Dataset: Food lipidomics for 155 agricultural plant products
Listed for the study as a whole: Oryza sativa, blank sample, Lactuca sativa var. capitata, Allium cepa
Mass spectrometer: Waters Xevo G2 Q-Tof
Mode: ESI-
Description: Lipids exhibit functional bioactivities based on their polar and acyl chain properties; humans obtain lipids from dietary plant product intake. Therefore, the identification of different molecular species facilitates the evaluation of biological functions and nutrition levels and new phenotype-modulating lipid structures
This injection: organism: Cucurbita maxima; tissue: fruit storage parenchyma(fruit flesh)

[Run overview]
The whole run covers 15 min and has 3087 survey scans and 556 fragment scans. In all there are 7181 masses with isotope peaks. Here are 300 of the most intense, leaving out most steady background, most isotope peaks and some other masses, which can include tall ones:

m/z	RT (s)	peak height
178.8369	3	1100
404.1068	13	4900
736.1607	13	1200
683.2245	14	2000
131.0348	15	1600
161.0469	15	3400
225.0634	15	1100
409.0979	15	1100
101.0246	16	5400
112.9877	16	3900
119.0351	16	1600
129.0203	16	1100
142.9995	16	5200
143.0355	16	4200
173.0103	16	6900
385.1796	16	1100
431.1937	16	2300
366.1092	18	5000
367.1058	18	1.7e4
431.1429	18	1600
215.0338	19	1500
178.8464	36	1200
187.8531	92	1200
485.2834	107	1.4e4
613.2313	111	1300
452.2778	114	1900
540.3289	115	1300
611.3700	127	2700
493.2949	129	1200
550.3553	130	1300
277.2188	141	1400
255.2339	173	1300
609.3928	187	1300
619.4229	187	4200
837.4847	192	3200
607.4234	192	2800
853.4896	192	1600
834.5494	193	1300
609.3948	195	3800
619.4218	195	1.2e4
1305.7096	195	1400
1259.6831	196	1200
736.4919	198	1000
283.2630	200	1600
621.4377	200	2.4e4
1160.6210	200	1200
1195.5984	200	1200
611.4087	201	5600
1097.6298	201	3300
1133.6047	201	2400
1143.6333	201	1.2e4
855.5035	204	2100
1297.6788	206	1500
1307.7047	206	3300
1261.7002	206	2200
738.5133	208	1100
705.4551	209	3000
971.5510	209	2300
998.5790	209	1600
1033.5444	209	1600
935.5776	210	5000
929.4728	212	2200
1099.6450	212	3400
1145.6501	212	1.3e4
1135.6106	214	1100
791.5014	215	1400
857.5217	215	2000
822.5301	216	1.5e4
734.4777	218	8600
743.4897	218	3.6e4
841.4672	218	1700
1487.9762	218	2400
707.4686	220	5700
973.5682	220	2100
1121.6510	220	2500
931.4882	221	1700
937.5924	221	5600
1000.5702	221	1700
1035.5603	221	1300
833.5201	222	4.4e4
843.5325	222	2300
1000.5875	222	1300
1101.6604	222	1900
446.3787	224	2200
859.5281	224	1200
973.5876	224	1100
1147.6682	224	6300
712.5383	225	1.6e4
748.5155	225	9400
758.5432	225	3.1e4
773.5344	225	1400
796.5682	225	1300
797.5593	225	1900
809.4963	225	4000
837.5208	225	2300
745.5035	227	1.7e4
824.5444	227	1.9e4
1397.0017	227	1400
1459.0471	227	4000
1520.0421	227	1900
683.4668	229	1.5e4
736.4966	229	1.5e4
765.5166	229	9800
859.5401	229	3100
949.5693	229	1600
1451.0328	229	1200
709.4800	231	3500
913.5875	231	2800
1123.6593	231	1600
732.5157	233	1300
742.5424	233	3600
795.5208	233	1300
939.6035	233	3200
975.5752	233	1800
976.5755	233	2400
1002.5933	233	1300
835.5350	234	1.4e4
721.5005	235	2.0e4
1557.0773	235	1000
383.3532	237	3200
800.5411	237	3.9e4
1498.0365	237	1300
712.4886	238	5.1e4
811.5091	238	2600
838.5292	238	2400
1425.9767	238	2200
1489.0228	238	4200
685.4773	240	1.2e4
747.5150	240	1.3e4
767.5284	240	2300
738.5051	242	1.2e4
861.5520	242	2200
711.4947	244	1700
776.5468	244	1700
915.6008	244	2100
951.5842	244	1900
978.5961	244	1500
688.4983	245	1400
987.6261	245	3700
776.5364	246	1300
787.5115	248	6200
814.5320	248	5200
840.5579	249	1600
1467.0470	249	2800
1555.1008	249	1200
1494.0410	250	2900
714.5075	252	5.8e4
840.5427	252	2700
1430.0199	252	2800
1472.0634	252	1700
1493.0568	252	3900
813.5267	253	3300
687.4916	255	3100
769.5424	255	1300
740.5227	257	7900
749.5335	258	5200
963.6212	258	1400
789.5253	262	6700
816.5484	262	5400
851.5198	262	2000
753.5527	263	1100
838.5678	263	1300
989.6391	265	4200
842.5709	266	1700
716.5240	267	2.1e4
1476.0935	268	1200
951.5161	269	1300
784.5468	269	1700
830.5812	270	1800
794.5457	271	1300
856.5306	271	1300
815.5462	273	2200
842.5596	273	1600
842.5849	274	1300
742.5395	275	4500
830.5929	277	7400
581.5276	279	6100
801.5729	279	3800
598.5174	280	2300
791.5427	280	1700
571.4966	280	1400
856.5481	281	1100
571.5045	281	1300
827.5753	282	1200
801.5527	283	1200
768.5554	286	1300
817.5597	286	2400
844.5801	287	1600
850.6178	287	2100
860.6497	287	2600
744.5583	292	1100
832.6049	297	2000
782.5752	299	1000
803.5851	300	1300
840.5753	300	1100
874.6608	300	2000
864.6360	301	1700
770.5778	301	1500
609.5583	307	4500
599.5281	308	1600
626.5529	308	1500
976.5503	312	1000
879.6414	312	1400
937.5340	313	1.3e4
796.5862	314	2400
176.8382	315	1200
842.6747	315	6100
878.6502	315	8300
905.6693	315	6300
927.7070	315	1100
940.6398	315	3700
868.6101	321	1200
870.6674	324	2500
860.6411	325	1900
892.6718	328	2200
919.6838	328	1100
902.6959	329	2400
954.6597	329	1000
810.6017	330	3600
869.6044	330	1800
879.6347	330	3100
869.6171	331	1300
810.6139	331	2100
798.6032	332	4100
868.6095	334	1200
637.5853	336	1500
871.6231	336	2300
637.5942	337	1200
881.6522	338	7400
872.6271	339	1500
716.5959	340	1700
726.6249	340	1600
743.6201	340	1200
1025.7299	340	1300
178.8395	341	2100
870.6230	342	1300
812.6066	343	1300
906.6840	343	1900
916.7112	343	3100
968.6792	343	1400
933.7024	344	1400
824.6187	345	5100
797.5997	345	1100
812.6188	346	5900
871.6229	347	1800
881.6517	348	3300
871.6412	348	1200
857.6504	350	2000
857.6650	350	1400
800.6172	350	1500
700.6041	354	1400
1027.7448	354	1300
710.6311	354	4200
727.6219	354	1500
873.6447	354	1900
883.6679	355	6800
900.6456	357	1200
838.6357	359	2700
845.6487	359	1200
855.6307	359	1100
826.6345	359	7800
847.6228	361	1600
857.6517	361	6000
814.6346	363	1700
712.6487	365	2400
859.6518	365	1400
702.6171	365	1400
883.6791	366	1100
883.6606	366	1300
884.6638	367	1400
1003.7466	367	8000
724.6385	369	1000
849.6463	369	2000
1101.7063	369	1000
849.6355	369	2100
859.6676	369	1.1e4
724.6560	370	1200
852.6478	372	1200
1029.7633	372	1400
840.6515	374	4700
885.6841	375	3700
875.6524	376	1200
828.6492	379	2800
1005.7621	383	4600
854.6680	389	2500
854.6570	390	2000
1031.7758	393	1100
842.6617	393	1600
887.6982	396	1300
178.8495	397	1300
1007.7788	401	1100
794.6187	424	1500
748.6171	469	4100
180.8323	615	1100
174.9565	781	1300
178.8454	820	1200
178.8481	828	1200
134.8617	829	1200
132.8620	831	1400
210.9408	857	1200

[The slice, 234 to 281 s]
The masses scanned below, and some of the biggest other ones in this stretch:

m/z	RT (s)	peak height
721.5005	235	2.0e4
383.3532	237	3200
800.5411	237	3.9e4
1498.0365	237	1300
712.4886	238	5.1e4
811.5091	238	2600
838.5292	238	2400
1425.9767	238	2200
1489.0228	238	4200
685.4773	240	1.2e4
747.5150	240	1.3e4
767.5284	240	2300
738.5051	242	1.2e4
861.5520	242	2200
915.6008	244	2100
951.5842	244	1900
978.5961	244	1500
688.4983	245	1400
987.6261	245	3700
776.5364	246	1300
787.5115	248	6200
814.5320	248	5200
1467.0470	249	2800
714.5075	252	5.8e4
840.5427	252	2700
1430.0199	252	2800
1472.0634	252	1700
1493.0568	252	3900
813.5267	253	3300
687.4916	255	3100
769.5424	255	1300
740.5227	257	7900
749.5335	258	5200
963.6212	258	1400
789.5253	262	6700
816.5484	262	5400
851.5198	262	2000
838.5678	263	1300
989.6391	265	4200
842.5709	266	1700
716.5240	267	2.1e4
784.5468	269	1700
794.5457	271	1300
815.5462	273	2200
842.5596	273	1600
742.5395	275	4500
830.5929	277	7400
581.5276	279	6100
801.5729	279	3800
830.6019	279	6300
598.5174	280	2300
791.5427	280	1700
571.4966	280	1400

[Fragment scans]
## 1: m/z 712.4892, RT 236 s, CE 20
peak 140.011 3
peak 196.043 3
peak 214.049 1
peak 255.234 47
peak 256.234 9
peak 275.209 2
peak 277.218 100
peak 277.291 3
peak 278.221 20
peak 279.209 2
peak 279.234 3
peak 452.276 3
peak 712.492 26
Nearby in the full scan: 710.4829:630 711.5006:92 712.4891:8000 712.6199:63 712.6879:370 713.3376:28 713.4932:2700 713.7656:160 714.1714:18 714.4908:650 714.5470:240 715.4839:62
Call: Assigned ions: 277.218 C18H29O2-, 255.234 C16H31O2-. Ion C39H71NO8P-, likely [M-H]- of C39H72NO8P; structure open. Class: Glycerophospholipids.

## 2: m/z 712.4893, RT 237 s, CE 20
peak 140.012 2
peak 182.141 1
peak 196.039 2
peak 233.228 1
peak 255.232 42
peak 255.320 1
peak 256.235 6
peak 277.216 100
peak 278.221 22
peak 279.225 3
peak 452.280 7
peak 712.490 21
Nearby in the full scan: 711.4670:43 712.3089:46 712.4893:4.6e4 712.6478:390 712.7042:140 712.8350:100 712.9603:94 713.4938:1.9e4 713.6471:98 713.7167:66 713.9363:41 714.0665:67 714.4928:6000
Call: Fragment formulas: 452.280 C21H43NO7P-, 277.216 C18H29O2-, 255.232 C16H31O2-. Ion C39H71NO8P-, likely [M-H]- of C39H72NO8P; structure open.

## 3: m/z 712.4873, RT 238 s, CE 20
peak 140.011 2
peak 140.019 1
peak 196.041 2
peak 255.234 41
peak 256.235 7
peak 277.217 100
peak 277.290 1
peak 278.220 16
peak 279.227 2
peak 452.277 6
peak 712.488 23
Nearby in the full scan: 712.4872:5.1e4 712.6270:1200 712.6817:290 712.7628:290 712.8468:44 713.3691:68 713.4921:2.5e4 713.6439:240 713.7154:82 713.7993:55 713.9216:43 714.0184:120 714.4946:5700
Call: Ion C39H71NO8P-, likely [M-H]- of C39H72NO8P; structure open.

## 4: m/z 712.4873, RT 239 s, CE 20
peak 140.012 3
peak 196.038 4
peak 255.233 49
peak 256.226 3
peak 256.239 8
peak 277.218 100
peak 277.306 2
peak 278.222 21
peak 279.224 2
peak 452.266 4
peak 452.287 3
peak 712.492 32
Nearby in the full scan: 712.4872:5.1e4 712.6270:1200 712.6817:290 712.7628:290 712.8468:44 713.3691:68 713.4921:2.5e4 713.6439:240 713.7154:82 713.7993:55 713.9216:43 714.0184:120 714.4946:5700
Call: Ion C39H71NO8P-, likely [M-H]- of C39H72NO8P; structure open.

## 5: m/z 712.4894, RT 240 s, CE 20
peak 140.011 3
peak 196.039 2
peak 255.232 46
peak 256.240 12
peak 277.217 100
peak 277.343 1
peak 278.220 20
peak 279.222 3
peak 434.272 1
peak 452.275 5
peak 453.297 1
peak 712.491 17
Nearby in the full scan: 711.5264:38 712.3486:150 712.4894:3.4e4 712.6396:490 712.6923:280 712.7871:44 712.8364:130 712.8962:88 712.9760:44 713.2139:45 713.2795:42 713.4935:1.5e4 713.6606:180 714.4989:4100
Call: Ion C39H71NO8P-, likely [M-H]- of C39H72NO8P; structure open.

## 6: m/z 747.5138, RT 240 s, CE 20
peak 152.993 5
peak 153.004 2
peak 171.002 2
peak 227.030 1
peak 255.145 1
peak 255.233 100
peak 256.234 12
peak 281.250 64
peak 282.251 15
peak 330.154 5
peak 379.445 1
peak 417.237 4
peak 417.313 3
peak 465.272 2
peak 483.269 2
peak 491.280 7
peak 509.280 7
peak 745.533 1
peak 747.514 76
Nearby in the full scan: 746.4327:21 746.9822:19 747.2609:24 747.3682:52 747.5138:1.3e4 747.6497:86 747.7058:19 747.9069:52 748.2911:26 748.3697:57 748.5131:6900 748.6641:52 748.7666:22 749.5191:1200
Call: Ion formula probably C40H76O10P-.

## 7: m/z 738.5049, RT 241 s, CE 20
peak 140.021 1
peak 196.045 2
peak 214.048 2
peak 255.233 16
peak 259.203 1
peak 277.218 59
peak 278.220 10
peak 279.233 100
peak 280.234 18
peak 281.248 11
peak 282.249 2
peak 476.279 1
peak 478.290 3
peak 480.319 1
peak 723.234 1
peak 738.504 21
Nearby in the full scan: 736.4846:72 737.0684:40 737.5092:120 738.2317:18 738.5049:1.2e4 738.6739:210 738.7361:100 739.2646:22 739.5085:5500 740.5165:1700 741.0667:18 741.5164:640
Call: Ion C41H73NO8P-, likely [M-H]- of C41H74NO8P; structure open.

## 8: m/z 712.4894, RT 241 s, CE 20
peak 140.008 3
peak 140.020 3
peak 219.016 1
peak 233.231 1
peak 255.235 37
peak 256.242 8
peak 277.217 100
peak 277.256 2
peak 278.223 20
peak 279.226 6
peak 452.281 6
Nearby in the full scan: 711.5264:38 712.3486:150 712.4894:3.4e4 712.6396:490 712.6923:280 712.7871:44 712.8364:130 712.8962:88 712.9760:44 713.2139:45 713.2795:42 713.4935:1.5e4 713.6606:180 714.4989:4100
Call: Ion C39H71NO8P-, likely [M-H]- of C39H72NO8P; structure open.

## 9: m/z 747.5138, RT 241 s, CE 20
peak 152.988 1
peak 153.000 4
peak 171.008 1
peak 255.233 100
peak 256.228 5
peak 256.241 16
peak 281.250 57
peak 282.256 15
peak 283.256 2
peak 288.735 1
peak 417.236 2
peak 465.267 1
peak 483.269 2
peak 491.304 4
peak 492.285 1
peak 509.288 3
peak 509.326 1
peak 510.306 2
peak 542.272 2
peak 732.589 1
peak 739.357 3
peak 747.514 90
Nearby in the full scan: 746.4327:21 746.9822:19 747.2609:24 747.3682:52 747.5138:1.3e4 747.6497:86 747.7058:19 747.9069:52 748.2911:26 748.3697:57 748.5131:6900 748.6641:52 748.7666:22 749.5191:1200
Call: Ion formula probably C40H76O10P-.

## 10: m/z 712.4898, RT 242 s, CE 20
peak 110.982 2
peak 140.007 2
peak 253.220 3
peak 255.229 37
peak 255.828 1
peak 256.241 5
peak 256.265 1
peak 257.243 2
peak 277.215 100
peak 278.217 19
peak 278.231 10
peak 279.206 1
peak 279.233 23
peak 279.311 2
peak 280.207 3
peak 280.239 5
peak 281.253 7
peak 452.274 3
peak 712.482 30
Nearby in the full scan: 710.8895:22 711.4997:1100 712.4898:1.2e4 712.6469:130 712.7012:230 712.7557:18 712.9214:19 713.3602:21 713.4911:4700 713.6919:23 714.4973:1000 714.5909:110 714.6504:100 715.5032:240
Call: Ion C39H71NO8P-, likely [M-H]- of C39H72NO8P; structure open.

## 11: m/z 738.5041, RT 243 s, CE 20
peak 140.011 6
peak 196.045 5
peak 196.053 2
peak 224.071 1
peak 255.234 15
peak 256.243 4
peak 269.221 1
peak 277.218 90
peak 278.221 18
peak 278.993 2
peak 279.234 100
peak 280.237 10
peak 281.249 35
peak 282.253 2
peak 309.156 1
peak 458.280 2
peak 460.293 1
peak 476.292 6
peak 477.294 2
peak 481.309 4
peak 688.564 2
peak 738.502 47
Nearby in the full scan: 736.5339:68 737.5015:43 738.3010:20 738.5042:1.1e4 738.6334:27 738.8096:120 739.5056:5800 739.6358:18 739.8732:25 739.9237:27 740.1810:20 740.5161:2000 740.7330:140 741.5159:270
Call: Assigned ions: 281.249 C18H33O2-, 279.234 C18H31O2-, 277.218 C18H29O2-, 255.234 C16H31O2-. Ion C41H73NO8P-, likely [M-H]- of C41H74NO8P; structure open. Class: Glycerophospholipids.

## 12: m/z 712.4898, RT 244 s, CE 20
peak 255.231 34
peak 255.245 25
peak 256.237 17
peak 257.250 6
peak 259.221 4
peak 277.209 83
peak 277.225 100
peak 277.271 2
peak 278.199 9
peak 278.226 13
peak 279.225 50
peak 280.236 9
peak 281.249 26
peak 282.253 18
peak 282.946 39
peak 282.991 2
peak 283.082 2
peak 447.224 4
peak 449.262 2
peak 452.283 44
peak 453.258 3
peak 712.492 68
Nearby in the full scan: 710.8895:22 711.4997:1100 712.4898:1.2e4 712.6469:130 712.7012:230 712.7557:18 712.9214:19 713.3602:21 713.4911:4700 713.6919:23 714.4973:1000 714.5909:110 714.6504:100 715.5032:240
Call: Ion C39H71NO8P-, likely [M-H]- of C39H72NO8P; structure open.

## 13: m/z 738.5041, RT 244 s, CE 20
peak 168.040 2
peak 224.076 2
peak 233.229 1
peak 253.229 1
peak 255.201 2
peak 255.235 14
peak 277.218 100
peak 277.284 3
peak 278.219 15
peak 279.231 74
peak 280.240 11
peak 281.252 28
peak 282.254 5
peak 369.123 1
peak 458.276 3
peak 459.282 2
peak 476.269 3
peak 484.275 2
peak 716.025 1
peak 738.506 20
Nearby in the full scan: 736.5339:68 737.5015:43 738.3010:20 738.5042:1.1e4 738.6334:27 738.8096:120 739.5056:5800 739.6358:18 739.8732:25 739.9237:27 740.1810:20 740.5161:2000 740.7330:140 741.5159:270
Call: Assigned product ions: 281.252 C18H33O2-, 279.231 C18H31O2-, 277.218 C18H29O2-, 255.235 C16H31O2-. Ion C41H73NO8P-, likely [M-H]- of C41H74NO8P; structure open.

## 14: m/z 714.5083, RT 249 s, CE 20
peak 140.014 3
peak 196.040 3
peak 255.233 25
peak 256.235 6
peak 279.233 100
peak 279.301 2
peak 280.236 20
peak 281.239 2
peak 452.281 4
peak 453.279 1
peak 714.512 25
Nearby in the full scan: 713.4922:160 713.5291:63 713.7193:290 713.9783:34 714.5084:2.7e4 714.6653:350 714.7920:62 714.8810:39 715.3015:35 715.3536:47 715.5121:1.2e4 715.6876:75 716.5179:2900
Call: Ion C39H73NO8P-, likely [M-H]- of C39H74NO8P; structure open.

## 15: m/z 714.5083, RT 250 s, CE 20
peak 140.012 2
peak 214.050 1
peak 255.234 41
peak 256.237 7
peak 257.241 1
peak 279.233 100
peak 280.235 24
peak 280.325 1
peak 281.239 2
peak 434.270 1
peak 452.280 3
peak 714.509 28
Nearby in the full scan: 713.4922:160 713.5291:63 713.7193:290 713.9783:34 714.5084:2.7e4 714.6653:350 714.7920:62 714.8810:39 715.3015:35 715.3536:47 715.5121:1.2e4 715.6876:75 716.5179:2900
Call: Ion C39H73NO8P-, likely [M-H]- of C39H74NO8P; structure open.

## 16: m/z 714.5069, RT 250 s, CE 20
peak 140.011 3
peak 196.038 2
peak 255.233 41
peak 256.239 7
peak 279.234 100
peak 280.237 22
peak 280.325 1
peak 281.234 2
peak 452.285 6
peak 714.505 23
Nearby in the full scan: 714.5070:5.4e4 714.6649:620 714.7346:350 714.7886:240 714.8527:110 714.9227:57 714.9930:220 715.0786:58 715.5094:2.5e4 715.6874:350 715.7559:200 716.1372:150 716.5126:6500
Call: Ion C39H73NO8P-, likely [M-H]- of C39H74NO8P; structure open. Class: Glycerophospholipids.

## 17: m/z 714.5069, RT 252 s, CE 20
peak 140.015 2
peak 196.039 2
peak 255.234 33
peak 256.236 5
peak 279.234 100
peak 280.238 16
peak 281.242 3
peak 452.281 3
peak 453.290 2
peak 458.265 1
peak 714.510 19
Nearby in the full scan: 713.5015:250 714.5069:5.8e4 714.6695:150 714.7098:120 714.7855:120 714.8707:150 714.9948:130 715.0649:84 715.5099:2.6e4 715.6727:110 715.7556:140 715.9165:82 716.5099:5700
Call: Ion C39H73NO8P-, likely [M-H]- of C39H74NO8P; structure open.

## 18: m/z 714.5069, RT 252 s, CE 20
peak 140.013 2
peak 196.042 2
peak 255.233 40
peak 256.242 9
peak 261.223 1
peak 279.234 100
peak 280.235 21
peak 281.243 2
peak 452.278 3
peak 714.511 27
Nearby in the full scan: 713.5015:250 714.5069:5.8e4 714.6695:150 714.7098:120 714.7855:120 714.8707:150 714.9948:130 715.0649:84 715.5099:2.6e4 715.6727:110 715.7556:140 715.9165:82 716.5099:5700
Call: Peaks explained: 279.234 C18H31O2-, 255.233 C16H31O2-. Ion C39H73NO8P-, likely [M-H]- of C39H74NO8P; structure open.

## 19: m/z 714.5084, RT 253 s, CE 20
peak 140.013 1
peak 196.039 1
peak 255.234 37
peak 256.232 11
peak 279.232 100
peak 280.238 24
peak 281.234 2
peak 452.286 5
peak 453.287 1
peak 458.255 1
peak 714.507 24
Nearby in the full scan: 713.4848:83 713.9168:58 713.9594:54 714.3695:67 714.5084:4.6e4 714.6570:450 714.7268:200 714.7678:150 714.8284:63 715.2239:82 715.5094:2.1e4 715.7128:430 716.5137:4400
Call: Assigned ions: 279.232 C18H31O2-, 255.234 C16H31O2-. Ion C39H73NO8P-, likely [M-H]- of C39H74NO8P; structure open. Class: Glycerophospholipids.

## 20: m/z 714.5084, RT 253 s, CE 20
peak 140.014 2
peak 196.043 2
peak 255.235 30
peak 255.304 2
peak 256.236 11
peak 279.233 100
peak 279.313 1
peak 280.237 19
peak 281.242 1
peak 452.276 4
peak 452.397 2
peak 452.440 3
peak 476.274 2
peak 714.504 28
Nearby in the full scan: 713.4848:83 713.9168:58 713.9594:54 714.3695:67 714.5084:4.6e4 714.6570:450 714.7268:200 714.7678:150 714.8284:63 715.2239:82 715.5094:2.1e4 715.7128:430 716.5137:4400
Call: Assigned product ions: 279.233 C18H31O2-, 255.235 C16H31O2-. Ion C39H73NO8P-, likely [M-H]- of C39H74NO8P; structure open.

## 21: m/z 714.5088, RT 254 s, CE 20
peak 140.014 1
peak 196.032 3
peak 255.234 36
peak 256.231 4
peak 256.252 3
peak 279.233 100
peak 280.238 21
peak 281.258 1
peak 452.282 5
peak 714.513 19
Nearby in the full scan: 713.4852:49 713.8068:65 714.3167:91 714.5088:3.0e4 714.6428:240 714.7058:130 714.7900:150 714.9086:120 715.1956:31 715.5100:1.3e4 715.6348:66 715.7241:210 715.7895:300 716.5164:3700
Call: Ion C39H73NO8P-, likely [M-H]- of C39H74NO8P; structure open. Class: Glycerophospholipids.

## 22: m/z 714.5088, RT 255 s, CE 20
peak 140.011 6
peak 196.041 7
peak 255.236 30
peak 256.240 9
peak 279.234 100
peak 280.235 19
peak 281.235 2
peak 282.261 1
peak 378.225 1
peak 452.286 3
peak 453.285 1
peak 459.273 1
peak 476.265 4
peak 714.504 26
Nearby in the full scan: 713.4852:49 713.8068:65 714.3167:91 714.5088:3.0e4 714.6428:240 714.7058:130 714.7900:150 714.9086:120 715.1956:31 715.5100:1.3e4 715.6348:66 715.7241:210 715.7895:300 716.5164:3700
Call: Ion C39H73NO8P-, likely [M-H]- of C39H74NO8P; structure open.

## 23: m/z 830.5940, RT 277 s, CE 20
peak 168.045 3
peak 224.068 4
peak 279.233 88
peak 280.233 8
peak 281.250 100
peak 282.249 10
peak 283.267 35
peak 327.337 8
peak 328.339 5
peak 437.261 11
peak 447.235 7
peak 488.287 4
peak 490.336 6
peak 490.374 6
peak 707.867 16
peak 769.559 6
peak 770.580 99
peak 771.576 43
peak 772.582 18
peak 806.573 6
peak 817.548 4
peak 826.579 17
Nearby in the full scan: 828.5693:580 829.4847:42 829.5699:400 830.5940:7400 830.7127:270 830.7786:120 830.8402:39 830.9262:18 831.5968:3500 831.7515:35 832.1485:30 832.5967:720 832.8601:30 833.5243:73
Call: Losses from the precursor: C2H4O2 to 770.580. Tentatively the lipid PC 36:2 (C44H84NO8P, [M+HCOO]-).

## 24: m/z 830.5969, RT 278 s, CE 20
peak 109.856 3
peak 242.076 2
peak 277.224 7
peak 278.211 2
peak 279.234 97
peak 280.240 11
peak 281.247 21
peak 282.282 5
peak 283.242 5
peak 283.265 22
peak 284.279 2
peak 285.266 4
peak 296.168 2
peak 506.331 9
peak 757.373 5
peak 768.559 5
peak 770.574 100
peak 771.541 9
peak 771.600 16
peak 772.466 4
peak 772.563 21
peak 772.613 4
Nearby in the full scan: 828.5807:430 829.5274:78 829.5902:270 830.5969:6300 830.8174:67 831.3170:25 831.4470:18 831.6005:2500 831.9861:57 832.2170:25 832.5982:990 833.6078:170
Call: Ion C45H85NO10P-, likely [M+HCOO]- of C44H84NO8P; structure open. Class: Glycerophospholipids.

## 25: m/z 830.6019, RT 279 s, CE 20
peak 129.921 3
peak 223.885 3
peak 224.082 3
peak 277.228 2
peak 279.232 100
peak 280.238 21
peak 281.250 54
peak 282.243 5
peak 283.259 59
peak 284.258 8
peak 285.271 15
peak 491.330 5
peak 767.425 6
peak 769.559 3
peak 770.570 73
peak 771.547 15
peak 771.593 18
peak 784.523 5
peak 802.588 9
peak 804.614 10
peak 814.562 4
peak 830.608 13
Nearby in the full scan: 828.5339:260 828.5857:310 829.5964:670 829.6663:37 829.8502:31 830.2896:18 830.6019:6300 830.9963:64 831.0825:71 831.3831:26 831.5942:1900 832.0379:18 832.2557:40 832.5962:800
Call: Fragment formulas: 770.570 C43H81NO8P-, 281.250 C18H33O2-, 279.232 C18H31O2-. Ion C45H85NO10P-, likely [M+HCOO]- of C44H84NO8P; structure open.

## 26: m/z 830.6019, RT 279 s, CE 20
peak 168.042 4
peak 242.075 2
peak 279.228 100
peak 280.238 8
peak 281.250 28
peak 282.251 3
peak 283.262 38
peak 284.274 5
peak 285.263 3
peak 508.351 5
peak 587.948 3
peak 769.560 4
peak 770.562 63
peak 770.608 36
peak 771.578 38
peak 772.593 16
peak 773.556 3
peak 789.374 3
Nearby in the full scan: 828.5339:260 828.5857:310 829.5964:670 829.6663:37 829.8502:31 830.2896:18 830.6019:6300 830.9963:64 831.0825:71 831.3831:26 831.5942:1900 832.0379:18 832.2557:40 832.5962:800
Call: Ion C45H85NO10P-, likely [M+HCOO]- of C44H84NO8P; structure open.

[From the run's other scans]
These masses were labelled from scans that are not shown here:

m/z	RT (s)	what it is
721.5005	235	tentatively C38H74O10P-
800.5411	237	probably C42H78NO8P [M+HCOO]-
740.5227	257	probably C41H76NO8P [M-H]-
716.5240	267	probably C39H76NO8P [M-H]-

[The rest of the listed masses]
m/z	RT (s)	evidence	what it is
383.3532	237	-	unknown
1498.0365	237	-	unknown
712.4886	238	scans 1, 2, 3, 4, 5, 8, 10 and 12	probably C39H72NO8P [M-H]-
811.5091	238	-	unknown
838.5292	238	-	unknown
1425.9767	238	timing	probably [2M-H]- of the molecule that gives 712.4886 (C39H72NO8P)
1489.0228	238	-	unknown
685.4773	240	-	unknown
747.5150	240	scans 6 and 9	tentatively C40H76O10P-
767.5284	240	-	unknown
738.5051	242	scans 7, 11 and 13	probably C41H74NO8P [M-H]-
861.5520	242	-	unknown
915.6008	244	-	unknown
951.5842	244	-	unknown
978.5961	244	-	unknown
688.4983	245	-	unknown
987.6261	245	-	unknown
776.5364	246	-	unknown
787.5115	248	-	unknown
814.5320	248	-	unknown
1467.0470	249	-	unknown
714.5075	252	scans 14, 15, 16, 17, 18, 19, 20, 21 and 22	probably C39H74NO8P [M-H]-
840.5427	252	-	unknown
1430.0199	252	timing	probably [2M-H]- of the molecule that gives 714.5075 (C39H74NO8P)
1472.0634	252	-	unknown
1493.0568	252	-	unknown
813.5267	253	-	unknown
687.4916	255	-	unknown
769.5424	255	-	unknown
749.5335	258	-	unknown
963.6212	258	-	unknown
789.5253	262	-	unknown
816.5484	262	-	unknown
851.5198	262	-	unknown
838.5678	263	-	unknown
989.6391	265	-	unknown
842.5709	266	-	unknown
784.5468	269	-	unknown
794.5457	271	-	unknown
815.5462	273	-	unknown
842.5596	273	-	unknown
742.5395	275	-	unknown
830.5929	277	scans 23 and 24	tentatively PC 36:2, C44H84NO8P [M+HCOO]-
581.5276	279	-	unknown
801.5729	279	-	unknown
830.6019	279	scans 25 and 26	probably C44H84NO8P [M+HCOO]-
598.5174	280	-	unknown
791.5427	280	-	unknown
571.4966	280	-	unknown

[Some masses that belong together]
- At 238 s, 2 masses probably come from one molecule, C39H72NO8P: 712.4886 [M-H]- and 1425.9767 [2M-H]-.
- At 252 s, 2 masses probably come from one molecule, C39H74NO8P: 714.5075 [M-H]- and 1430.0199 [2M-H]-.